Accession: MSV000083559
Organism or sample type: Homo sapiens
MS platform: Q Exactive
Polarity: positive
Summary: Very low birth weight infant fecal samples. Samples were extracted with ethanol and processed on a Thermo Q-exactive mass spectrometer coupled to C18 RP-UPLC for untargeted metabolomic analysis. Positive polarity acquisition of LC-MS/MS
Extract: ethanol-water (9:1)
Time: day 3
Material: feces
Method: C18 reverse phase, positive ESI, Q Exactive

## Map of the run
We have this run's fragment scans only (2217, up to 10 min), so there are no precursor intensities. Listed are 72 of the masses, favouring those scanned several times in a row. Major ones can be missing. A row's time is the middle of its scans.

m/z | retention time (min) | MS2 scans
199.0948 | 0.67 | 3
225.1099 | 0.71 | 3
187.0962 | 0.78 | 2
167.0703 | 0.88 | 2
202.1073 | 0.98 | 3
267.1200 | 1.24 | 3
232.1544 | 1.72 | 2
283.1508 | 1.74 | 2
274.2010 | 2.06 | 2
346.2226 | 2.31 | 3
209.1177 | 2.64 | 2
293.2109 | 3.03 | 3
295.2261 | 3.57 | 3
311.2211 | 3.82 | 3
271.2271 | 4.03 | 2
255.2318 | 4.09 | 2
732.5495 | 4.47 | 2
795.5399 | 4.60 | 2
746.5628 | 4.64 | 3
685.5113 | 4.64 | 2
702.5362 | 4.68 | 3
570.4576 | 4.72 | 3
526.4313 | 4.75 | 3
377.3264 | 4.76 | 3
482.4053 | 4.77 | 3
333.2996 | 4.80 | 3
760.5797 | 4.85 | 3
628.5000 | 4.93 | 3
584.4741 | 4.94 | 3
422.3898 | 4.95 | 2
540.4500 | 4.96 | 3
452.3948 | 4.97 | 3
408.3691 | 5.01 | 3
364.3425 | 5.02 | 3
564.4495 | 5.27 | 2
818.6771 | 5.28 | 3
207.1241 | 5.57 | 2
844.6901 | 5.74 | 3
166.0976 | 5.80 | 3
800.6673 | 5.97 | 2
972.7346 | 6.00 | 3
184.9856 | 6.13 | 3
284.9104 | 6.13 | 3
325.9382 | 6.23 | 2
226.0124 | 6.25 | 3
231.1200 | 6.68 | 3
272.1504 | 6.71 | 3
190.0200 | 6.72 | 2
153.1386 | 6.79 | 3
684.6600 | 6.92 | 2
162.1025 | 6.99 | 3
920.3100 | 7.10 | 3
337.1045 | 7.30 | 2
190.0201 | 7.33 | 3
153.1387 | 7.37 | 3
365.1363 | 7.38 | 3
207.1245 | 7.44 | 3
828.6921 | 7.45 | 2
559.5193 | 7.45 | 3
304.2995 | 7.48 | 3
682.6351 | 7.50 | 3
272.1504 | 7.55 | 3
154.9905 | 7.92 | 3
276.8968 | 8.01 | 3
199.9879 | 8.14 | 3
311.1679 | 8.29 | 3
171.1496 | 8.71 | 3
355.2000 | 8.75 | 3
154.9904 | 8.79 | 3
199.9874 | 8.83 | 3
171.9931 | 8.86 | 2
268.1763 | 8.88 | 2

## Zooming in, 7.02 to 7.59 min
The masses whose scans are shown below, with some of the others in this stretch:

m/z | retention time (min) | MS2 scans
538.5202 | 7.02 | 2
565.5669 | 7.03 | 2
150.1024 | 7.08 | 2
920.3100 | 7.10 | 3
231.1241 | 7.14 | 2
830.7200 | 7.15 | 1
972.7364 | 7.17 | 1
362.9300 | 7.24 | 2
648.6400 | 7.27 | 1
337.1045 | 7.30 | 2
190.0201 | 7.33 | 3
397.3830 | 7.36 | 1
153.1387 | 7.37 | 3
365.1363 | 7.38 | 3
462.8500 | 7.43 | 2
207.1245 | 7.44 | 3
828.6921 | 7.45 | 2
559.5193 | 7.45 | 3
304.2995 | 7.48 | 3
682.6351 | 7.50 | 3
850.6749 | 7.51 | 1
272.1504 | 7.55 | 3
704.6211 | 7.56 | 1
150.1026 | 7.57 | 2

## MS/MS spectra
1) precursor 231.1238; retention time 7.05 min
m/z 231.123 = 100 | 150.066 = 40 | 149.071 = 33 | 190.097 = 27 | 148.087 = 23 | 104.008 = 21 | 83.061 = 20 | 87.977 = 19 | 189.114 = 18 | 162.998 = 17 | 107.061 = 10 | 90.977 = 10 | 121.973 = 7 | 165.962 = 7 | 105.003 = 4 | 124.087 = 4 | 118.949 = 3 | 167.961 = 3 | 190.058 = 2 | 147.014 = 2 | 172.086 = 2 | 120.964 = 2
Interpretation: Tentative composition C12H15N4O+. The call may need more than this one scan.
Assigned peaks: 83.061 C4H7N2+ loss of C8H8N2O; 107.061 C6H7N2+ loss of C6H8N2O; 124.087 C6H10N3+ loss of C6H5NO; 148.087 C8H10N3+ loss of C4H5NO; 149.071 C8H9N2O+ loss of C4H6N2; 150.066 C7H8N3O+ loss of C5H7N; 172.086 C10H10N3+ loss of C2H5NO; 189.114 C10H13N4+ loss of C2H2O; 190.097 C10H12N3O+ loss of C2H3N; 231.123 precursor

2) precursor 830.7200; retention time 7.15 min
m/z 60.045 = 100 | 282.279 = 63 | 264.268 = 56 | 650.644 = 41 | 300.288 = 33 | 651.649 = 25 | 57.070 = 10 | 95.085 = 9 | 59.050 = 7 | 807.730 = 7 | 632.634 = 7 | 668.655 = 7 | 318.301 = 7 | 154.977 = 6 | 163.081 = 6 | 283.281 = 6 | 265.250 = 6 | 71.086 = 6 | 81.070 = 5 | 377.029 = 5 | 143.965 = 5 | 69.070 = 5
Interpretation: Low-mass fragments fit 95.085 C7H11+, 81.070 C6H9+, 71.086 C5H11+, 60.045 C2H6NO+, 59.050 C3H7O+, 57.070 C4H9+.

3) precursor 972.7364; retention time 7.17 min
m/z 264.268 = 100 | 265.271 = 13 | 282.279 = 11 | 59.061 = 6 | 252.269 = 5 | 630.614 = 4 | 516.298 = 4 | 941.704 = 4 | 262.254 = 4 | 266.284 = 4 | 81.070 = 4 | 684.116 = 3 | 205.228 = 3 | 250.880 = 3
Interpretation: Ion C54H102NO13+, likely [M+H]+ of C54H101NO13; structure open.
Assigned peaks: 252.269 C17H34N+; 264.268 C18H34N+; 282.279 C18H36NO+

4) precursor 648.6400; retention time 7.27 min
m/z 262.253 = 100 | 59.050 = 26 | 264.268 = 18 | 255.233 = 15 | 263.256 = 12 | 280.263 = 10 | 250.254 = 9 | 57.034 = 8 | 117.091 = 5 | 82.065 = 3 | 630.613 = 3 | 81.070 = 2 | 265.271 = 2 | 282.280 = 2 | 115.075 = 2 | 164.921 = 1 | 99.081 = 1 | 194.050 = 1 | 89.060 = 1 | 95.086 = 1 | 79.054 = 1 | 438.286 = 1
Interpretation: Ranked ion formulas (unconfirmed): C41H82N3O2+, score 0.23. Low-mass fragments fit 59.050 C3H7O+, 57.034 C3H5O+.

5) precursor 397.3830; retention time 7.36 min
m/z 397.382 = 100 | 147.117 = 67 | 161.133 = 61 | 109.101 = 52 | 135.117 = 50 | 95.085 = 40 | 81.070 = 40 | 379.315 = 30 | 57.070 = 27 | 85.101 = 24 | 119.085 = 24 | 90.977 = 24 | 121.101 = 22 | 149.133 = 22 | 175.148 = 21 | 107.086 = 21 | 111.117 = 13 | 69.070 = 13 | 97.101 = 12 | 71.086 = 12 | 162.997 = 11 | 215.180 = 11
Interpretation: Ion formula C29H49+; adduct and structure open.
Assigned peaks: 57.070 C4H9+; 69.070 C5H9+; 71.086 C5H11+; 81.070 C6H9+; 85.101 C6H13+; 95.085 C7H11+; 97.101 C7H13+; 107.086 C8H11+; 109.101 C8H13+; 111.117 C8H15+; 119.085 C9H11+; 121.101 C9H13+; 135.117 C10H15+; 147.117 C11H15+; 149.133 C11H17+; 161.133 C12H17+; 175.148 C13H19+; 215.180 C16H23+ loss of C13H26; 397.382 precursor
Chance of each structure for C29H52O2 [M+H-2H2O]+: CCC(CCC(C)C1CCC2C3CCC4CC(O)CCC4(C)C3CC(O)C12C)C(C)C: 0.06; Stigmastane-3,6-diol, CCC(CCC(C)C1CCC2C3CC(O)C4CC(O)CCC4(C)C3CCC12C)C(C)C: 0.05; something else: 0.89

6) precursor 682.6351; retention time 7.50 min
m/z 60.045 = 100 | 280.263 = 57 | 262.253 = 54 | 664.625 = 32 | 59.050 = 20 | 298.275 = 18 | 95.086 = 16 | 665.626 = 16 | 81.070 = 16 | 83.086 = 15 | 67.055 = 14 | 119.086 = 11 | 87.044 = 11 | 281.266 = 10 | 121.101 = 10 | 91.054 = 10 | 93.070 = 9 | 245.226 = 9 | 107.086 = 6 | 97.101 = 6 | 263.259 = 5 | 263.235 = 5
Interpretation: Ion formula C42H84NO5+; adduct and structure open.
Assigned peaks: 59.050 C3H7O+; 60.045 C2H6NO+; 67.055 C5H7+; 81.070 C6H9+; 83.086 C6H11+; 87.044 C4H7O2+; 91.054 C7H7+; 93.070 C7H9+; 95.086 C7H11+; 97.101 C7H13+; 107.086 C8H11+; 119.086 C9H11+; 121.101 C9H13+; 245.226 C18H29+; 262.253 C18H32N+; 280.263 C18H34NO+; 298.275 C18H36NO2+; 664.625 C42H82NO4+ loss of H2O

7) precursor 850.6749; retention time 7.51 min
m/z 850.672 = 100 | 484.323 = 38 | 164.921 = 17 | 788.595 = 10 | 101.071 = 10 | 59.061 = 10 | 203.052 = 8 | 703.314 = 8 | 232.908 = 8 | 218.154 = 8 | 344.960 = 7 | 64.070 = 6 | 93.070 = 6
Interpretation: Likely the lipid HexCer 42:1;O3 (C48H93NO9, [M+Na]+).

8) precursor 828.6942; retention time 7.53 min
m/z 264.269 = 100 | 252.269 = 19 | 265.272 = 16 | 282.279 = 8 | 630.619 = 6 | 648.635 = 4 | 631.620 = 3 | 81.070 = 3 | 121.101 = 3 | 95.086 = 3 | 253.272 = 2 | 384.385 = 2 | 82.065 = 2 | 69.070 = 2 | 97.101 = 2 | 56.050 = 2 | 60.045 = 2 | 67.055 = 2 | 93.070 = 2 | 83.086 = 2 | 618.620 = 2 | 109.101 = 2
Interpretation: Appears at about the same time as scan 7, and the two masses fit one molecule, C48H93NO9, as [M+Na]+ there and [M+H]+ here. [M+H]+ of HexCer 42:1;O3, C48H93NO9.
Assigned peaks: 252.269 C17H34N+; 264.269 C18H34N+; 282.279 C18H36NO+; 630.619 C42H80NO2+ loss of C6H14O7

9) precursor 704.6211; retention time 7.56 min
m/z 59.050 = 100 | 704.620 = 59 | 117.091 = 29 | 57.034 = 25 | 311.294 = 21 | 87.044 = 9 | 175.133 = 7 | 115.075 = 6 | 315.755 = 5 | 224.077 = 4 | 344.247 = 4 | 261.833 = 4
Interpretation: Tentatively the lipid Cer 42:1;O4 (C42H83NO5, [M+Na]+). This ion alone may not settle the call.
Assigned peaks: 57.034 C3H5O+; 59.050 C3H7O+; 87.044 C4H7O2+; 115.075 C6H11O2+; 117.091 C6H13O2+; 175.133 C9H19O3+; 311.294 C20H39O2+; 704.620 precursor

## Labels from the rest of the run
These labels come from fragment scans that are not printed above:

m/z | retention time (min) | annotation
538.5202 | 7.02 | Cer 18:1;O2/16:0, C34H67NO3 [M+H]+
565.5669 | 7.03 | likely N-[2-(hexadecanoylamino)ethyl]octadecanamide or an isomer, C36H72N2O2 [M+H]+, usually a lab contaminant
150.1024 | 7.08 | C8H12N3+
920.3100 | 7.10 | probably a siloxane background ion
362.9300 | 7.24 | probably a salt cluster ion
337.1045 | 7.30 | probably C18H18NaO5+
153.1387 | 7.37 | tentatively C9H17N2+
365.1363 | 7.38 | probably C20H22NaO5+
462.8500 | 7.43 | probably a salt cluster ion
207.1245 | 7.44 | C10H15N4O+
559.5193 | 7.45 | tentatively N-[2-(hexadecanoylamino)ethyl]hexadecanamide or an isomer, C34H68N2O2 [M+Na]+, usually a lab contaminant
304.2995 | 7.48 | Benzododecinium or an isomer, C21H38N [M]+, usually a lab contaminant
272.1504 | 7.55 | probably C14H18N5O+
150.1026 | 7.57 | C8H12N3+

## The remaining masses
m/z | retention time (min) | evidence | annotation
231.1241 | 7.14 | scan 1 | tentatively C12H15N4O+
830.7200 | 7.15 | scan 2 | unknown
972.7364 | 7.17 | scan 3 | probably C54H101NO13 [M+H]+
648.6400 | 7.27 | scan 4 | unknown
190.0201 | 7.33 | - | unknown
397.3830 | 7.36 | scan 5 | C29H49+
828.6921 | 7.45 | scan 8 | HexCer 42:1;O3, C48H93NO9 [M+H]+
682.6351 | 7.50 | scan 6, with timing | probably [M+H]+ of the molecule that gives 704.6211 (tentatively Cer 42:1;O4)
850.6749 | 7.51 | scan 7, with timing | probably [M+Na]+ of the molecule that gives 828.6921 (HexCer 42:1;O3)
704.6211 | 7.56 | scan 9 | tentatively Cer 42:1;O4, C42H83NO5 [M+Na]+

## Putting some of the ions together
- At 7.45 min, 2 masses probably come from one molecule, HexCer 42:1;O3 (C48H93NO9): 828.6921 [M+H]+ and 850.6749 [M+Na]+.
- At 7.56 min, 2 masses probably come from one molecule, tentatively Cer 42:1;O4 (C42H83NO5): 704.6211 [M+Na]+ and 682.6351 [M+H]+.